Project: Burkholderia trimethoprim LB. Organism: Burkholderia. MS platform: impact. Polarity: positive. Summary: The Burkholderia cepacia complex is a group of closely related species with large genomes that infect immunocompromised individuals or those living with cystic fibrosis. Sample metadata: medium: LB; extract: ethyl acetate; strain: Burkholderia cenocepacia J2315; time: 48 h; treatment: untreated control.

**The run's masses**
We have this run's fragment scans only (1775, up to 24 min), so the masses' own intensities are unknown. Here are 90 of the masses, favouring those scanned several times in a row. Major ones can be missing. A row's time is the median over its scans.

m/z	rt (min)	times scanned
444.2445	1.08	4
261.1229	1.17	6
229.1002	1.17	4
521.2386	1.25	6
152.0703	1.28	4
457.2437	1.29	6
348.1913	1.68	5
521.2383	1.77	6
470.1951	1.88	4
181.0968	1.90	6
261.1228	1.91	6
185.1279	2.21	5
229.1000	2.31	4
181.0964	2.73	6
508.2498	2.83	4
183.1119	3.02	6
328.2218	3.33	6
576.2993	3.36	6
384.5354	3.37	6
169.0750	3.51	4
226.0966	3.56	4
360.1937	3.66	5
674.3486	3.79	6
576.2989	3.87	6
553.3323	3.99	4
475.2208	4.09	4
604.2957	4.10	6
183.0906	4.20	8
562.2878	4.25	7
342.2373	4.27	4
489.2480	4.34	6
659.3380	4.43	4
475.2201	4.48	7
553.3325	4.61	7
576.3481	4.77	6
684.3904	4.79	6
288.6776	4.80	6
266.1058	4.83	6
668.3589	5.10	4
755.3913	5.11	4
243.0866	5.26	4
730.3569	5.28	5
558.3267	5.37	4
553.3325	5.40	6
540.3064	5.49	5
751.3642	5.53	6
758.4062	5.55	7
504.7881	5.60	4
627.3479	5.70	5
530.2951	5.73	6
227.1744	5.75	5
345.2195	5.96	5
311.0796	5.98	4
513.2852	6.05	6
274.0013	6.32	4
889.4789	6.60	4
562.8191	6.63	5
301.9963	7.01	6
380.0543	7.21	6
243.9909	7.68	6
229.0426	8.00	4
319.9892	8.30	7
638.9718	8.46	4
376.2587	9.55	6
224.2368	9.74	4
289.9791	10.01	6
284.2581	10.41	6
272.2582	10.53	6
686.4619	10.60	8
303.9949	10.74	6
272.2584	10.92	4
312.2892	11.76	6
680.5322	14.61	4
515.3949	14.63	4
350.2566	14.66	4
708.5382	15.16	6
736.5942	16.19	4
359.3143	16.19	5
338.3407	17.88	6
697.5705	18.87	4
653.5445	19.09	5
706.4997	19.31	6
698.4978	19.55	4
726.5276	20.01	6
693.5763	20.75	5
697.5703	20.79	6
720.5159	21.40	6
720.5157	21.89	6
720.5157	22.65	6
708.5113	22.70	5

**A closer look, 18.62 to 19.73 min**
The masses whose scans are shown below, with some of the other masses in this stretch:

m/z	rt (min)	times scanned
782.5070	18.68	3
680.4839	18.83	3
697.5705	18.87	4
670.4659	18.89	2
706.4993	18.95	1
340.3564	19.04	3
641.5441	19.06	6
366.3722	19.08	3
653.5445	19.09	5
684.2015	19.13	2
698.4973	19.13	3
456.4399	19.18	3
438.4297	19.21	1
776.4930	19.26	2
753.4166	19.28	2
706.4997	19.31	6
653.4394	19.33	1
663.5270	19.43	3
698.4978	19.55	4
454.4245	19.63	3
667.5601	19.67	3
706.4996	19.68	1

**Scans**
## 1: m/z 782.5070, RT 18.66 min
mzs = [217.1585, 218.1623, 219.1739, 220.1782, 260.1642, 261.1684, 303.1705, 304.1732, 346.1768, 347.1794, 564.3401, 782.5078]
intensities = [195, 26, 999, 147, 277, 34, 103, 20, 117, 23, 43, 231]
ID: Tentative composition C41H78KNO8P+. Another ion of the same compound would help confirm this. Confidence 0.54.
Assigned peaks:
- 217.1585 C15H21O+
- 219.1739 C15H23O+
- 260.1642 C16H22NO2+
- 564.3401 C26H56KNO7P+
- 782.5078 precursor

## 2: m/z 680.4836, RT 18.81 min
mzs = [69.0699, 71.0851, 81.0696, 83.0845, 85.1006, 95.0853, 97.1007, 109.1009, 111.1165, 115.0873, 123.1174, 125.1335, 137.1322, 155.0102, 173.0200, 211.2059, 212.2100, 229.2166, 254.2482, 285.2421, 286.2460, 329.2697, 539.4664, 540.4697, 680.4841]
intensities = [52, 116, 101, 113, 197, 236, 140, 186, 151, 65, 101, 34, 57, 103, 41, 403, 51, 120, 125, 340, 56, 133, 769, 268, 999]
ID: A weak lead: PE 30:0;O, C35H70NO9P, [M+H]+. Confidence 0.94.
Assigned peaks:
- 69.0699 C5H9+
- 71.0851 C5H11+
- 81.0696 C6H9+
- 83.0845 C6H11+
- 85.1006 C6H13+
- 95.0853 C7H11+
- 97.1007 C7H13+
- 109.1009 C8H13+
- 111.1165 C8H15+
- 123.1174 C9H15+
- 137.1322 C10H17+
- 155.0102 C3H8O5P+
- 173.0200 C3H10O6P+
- 211.2059 C14H27O+
- 229.2166 C14H29O2+
- 254.2482 C16H32NO+
- 285.2421 C17H33O3+
- 539.4664 C33H63O5+
- 680.4841 precursor

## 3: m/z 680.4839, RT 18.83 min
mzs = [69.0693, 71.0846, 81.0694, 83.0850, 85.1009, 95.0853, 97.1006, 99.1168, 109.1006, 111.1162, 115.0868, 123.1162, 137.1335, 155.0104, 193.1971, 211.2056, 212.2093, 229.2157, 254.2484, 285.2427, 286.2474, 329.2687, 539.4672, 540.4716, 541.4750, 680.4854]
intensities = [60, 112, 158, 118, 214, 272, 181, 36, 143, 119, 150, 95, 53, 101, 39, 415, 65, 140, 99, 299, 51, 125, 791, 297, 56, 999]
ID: A weak lead: PE 30:0;O, C35H70NO9P, [M+H]+. Confidence 0.94.
Assigned peaks:
- 69.0693 C5H9+
- 71.0846 C5H11+
- 81.0694 C6H9+
- 83.0850 C6H11+
- 85.1009 C6H13+
- 95.0853 C7H11+
- 97.1006 C7H13+
- 99.1168 C7H15+
- 109.1006 C8H13+
- 111.1162 C8H15+
- 123.1162 C9H15+
- 155.0104 C3H8O5P+
- 211.2056 C14H27O+
- 229.2157 C14H29O2+
- 254.2484 C16H32NO+
- 285.2427 C17H33O3+
- 329.2687 C19H37O4+
- 539.4672 C33H63O5+
- 680.4854 precursor

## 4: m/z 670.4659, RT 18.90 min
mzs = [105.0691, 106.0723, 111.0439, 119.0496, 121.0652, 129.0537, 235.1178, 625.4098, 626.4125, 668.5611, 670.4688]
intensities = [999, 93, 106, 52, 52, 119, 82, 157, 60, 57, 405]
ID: Ion C40H64NO7+, likely [M+NH4]+ of C40H60O7; structure open. This scan alone may not settle the call. Confidence 0.71.
Assigned peaks:
- 105.0691 C8H9+
- 111.0439 C6H7O2+
- 119.0496 C8H7O+
- 121.0652 C8H9O+
- 129.0537 C6H9O3+
- 235.1178 C10H19O6+
- 625.4098 C38H57O7+ (C2H7N lost)
- 670.4688 precursor

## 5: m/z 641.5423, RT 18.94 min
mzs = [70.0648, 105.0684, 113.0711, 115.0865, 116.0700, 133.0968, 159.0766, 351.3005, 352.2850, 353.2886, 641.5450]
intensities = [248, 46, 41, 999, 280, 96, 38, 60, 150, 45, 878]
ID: Ion C37H73N2O6+, likely [M+H]+ of C37H72N2O6; structure open. Confidence 0.84. Class: Carboxylic acids and derivatives.
Assigned peaks:
- 70.0648 C4H8N+
- 113.0711 C5H9N2O+
- 115.0865 C5H11N2O+
- 116.0700 C5H10NO2+
- 133.0968 C5H13N2O2+
- 351.3005 C21H39N2O2+
- 352.2850 C21H38NO3+
- 641.5450 precursor

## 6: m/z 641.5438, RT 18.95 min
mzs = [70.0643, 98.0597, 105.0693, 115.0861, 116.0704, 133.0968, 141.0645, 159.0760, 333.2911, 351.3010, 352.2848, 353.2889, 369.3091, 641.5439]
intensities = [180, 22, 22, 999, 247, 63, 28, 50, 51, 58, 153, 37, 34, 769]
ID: Ion C37H73N2O6+, likely [M+H]+ of C37H72N2O6; structure open. Confidence 0.84. Class: Carboxylic acids and derivatives.
Assigned peaks:
- 70.0643 C4H8N+
- 115.0861 C5H11N2O+
- 116.0704 C5H10NO2+
- 133.0968 C5H13N2O2+
- 159.0760 C6H11N2O3+
- 333.2911 C21H37N2O+
- 351.3010 C21H39N2O2+
- 352.2848 C21H38NO3+
- 641.5439 precursor

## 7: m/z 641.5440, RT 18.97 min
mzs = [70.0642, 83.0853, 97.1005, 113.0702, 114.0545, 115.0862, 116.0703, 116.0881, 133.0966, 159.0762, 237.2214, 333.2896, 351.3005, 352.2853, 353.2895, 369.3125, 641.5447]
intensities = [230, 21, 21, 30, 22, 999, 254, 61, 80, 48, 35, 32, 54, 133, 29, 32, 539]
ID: Ion C37H73N2O6+, likely [M+H]+ of C37H72N2O6; structure open. Confidence 0.83. Class: Carboxylic acids and derivatives.
Assigned peaks:
- 70.0642 C4H8N+
- 115.0862 C5H11N2O+
- 116.0703 C5H10NO2+
- 133.0966 C5H13N2O2+
- 159.0762 C6H11N2O3+
- 351.3005 C21H39N2O2+
- 352.2853 C21H38NO3+
- 641.5447 precursor

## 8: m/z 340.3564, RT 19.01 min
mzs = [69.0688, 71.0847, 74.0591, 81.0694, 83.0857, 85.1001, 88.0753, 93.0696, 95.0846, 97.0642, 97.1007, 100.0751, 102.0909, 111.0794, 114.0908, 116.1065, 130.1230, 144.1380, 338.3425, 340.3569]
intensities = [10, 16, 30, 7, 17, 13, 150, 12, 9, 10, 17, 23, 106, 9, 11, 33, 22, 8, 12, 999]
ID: [M+H]+ of C22H45NO; a weak lead is Docosanamide, CCCCCCCCCCCCCCCCCCCCCC(N)=O or something close to it. Confidence 0.70. Class: Fatty Acyls.
Assigned peaks:
- 69.0688 C5H9+
- 71.0847 C5H11+
- 74.0591 C3H8NO+
- 81.0694 C6H9+
- 83.0857 C6H11+
- 85.1001 C6H13+
- 88.0753 C4H10NO+
- 93.0696 C7H9+
- 95.0846 C7H11+
- 97.0642 C6H9O+
- 97.1007 C7H13+
- 100.0751 C5H10NO+
- 102.0909 C5H12NO+
- 111.0794 C7H11O+
- 114.0908 C6H12NO+
- 116.1065 C6H14NO+
- 130.1230 C7H16NO+
- 144.1380 C8H18NO+
- 340.3569 precursor

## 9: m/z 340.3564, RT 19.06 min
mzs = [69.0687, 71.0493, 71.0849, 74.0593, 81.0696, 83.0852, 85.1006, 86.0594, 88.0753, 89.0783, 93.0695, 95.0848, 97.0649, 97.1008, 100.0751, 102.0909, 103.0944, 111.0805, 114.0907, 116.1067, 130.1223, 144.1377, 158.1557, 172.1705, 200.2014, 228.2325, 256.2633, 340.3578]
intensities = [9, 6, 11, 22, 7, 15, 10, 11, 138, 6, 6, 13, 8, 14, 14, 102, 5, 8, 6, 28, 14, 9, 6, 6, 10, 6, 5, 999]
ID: [M+H]+ of C22H45NO; a weak lead is Docosanamide, CCCCCCCCCCCCCCCCCCCCCC(N)=O or something close to it. Confidence 0.69. Class: Fatty Acyls.
Assigned peaks:
- 69.0687 C5H9+
- 71.0493 C4H7O+
- 71.0849 C5H11+
- 74.0593 C3H8NO+
- 81.0696 C6H9+
- 83.0852 C6H11+
- 85.1006 C6H13+
- 86.0594 C4H8NO+
- 88.0753 C4H10NO+
- 93.0695 C7H9+
- 95.0848 C7H11+
- 97.0649 C6H9O+
- 97.1008 C7H13+
- 100.0751 C5H10NO+
- 102.0909 C5H12NO+
- 111.0805 C7H11O+
- 114.0907 C6H12NO+
- 116.1067 C6H14NO+
- 130.1223 C7H16NO+
- 144.1377 C8H18NO+
- 200.2014 C12H26NO+
- 228.2325 C14H30NO+
- 340.3578 precursor

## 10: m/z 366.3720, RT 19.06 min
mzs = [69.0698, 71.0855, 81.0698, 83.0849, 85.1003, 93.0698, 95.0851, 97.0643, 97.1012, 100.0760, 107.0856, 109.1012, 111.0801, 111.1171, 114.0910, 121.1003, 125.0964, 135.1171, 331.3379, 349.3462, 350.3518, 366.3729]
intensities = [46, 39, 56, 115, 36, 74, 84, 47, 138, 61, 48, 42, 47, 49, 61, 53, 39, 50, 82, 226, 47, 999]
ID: Ion C24H48NO+, likely [M+H]+ of C24H47NO; structure open. Confidence 0.92. Class: Fatty Acyls.
Assigned peaks:
- 69.0698 C5H9+
- 71.0855 C5H11+
- 81.0698 C6H9+
- 83.0849 C6H11+
- 85.1003 C6H13+
- 93.0698 C7H9+
- 95.0851 C7H11+
- 97.0643 C6H9O+
- 97.1012 C7H13+
- 100.0760 C5H10NO+
- 107.0856 C8H11+
- 109.1012 C8H13+
- 111.0801 C7H11O+
- 111.1171 C8H15+
- 114.0910 C6H12NO+
- 121.1003 C9H13+
- 125.0964 C8H13O+
- 135.1171 C10H15+
- 349.3462 C24H45O+ (NH3 lost)
- 366.3729 precursor

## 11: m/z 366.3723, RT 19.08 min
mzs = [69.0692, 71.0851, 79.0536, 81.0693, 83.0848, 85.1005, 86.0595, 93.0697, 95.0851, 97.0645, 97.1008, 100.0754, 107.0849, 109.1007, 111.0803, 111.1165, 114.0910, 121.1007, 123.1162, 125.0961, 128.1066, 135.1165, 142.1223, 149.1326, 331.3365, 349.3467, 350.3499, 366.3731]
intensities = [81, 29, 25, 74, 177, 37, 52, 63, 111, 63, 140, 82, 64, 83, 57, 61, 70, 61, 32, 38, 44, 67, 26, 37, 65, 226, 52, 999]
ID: Ion C24H48NO+, likely [M+H]+ of C24H47NO; structure open. Confidence 0.94. Class: Fatty Acyls.
Assigned peaks:
- 69.0692 C5H9+
- 71.0851 C5H11+
- 79.0536 C6H7+
- 81.0693 C6H9+
- 83.0848 C6H11+
- 85.1005 C6H13+
- 86.0595 C4H8NO+
- 93.0697 C7H9+
- 95.0851 C7H11+
- 97.0645 C6H9O+
- 97.1008 C7H13+
- 100.0754 C5H10NO+
- 107.0849 C8H11+
- 109.1007 C8H13+
- 111.0803 C7H11O+
- 111.1165 C8H15+
- 114.0910 C6H12NO+
- 121.1007 C9H13+
- 123.1162 C9H15+
- 125.0961 C8H13O+
- 128.1066 C7H14NO+
- 135.1165 C10H15+
- 142.1223 C8H16NO+
- 149.1326 C11H17+
- 331.3365 C24H43+ (H2O + NH3 lost)
- 349.3467 C24H45O+ (NH3 lost)
- 366.3731 precursor

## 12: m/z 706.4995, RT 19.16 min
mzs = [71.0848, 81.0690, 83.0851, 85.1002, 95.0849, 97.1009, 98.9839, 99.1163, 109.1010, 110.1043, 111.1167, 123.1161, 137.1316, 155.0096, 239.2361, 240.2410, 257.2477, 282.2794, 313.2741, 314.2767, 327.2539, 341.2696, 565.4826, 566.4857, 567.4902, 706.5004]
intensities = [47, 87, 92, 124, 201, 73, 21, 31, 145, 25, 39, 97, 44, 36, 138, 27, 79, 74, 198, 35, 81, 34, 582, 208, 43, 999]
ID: [M+H]+ of C37H72NO9P; a weak lead is CCCCCCCCCCCCCCCC(=O)NCCOP(=O)(O)OCC(COC(=O)CCCCC)OC(=O)CCCCCCCCC or something close to it. Confidence 0.52. Class: Glycerophospholipids.
Assigned peaks:
- 71.0848 C5H11+
- 81.0690 C6H9+
- 83.0851 C6H11+
- 85.1002 C6H13+
- 95.0849 C7H11+
- 97.1009 C7H13+
- 99.1163 C7H15+
- 109.1010 C8H13+
- 111.1167 C8H15+
- 123.1161 C9H15+
- 137.1316 C10H17+
- 155.0096 C3H8O5P+
- 239.2361 C16H31O+
- 257.2477 C16H33O2+
- 282.2794 C18H36NO+
- 313.2741 C19H37O3+
- 565.4826 C35H65O5+
- 706.5004 precursor

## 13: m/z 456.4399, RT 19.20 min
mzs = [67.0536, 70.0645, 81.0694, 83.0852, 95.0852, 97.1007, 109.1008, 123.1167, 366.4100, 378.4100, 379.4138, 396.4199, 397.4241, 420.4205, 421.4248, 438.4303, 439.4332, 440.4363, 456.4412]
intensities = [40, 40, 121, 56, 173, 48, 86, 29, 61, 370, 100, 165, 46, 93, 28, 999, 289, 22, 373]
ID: Probably Cer 28:0;O2, C28H57NO3, as [M+H]+. Confidence 0.85.
Assigned peaks:
- 67.0536 C5H7+
- 70.0645 C4H8N+
- 81.0694 C6H9+
- 83.0852 C6H11+
- 95.0852 C7H11+
- 97.1007 C7H13+
- 109.1008 C8H13+
- 366.4100 C25H52N+ (C3H6O3 lost)
- 378.4100 C26H52N+ (C2H6O3 lost)
- 396.4199 C26H54NO+ (C2H4O2 lost)
- 420.4205 C28H54NO+ (2 H2O lost)
- 438.4303 C28H56NO2+ (H2O lost)
- 456.4412 precursor

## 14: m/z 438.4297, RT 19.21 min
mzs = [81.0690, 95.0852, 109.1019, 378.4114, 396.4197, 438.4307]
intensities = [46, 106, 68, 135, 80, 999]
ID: Appears at about the same time as scan 13, and together they fit one molecule, C28H57NO3, as [M+H]+ there and [M+H-H2O]+ here. So this ion is probably C28H56NO2+.
Assigned peaks:
- 81.0690 C6H9+
- 95.0852 C7H11+
- 109.1019 C8H13+
- 396.4197 C26H54NO+ (C2H2O lost)
- 438.4307 precursor

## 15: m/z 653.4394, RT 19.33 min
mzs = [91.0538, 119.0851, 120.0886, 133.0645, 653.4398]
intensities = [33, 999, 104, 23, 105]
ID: Tentative composition C40H61O7+. Another ion of the same compound would help confirm this. Confidence 0.71.
Assigned peaks:
- 119.0851 C9H11+
- 653.4398 precursor

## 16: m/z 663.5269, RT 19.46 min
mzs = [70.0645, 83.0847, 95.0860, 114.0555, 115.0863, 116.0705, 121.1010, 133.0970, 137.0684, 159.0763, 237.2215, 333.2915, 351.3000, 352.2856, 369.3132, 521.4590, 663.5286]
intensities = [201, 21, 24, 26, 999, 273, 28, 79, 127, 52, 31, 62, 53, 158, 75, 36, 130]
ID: Ion C37H72N2NaO6+, likely [M+Na]+ of C37H72N2O6; structure open. Confidence 0.77. Class: Carboxylic acids and derivatives. Another ion of the same compound would help confirm this.
Assigned peaks:
- 70.0645 C4H8N+
- 115.0863 C5H11N2O+
- 116.0705 C5H10NO2+
- 133.0970 C5H13N2O2+
- 137.0684 C5H10N2NaO+
- 159.0763 C6H11N2O3+
- 369.3132 C24H42NaO+
- 663.5286 precursor

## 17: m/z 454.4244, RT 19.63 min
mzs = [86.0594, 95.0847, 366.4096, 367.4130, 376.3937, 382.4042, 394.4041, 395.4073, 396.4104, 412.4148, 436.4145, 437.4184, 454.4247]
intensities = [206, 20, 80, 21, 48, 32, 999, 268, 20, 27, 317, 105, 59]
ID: Ion C28H56NO3+, likely [M+H]+ of C28H55NO3; structure open. Confidence 0.89.
Chance of each structure for C28H55NO3 [M+H]+:
- CCCCCCCCCCCCCCCCCCCCCCCC(=O)C(CO)NC(C)=O (in silico) (12%)
- something else (88%)
Assigned peaks:
- 86.0594 C4H8NO+
- 366.4096 C25H52N+ (C3H4O3 lost)
- 376.3937 C26H50N+ (C2H6O3 lost)
- 394.4041 C26H52NO+ (C2H4O2 lost)
- 436.4145 C28H54NO2+ (H2O lost)
- 454.4247 precursor

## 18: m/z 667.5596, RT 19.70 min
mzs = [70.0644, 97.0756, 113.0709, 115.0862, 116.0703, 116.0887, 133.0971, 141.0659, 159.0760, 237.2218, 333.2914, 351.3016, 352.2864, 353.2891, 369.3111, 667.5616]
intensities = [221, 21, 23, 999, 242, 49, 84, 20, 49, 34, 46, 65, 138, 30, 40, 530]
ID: Ion C39H75N2O6+, likely [M+H]+ of C39H74N2O6; structure open. Confidence 0.88.
Chance of each structure for C39H74N2O6 [M+H]+:
- CCCCCCC=CCCCCCCCC(O)CC(=O)OC(CCCCCCCCCCCCC)CC(=O)NC(CCCN)C(=O)O (in silico) (11%)
- something else (89%)
Assigned peaks:
- 70.0644 C4H8N+
- 115.0862 C5H11N2O+
- 116.0703 C5H10NO2+
- 133.0971 C5H13N2O2+
- 159.0760 C6H11N2O3+
- 352.2864 C24H36N2+•
- 369.3111 C21H41N2O3+
- 667.5616 precursor

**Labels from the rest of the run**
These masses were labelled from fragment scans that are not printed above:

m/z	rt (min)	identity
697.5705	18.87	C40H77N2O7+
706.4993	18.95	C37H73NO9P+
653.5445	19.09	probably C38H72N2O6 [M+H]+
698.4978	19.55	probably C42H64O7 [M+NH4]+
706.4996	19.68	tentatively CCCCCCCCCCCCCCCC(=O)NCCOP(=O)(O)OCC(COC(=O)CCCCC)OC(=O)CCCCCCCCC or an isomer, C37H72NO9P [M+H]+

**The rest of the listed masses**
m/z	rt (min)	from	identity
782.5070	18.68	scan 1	tentatively C41H78KNO8P+
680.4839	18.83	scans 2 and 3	tentatively PE 30:0;O, C35H70NO9P [M+H]+
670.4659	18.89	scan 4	probably C40H60O7 [M+NH4]+
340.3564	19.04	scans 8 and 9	tentatively Docosanamide or an isomer, C22H45NO [M+H]+, usually a lab contaminant
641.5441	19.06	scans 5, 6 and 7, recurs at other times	probably C37H72N2O6 [M+H]+ (perhaps background, or a peak's tail)
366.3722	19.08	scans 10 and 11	probably C24H47NO [M+H]+
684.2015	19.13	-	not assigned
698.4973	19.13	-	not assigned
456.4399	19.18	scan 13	likely Cer 28:0;O2, C28H57NO3 [M+H]+
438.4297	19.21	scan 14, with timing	probably [M+H-H2O]+ of the molecule that gives 456.4399 (likely Cer 28:0;O2)
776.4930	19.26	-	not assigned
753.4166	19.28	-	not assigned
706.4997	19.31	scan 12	tentatively CCCCCCCCCCCCCCCC(=O)NCCOP(=O)(O)OCC(COC(=O)CCCCC)OC(=O)CCCCCCCCC or an isomer, C37H72NO9P [M+H]+
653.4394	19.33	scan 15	tentatively C40H61O7+
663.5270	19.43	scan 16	probably C37H72N2O6 [M+Na]+
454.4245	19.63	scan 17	probably C28H55NO3 [M+H]+
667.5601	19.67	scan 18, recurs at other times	probably C39H74N2O6 [M+H]+ (perhaps background, or a peak's tail)

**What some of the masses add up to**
- At 19.18 min, 2 masses probably come from one molecule, likely Cer 28:0;O2 (C28H57NO3): 456.4399 [M+H]+ and 438.4297 [M+H-H2O]+.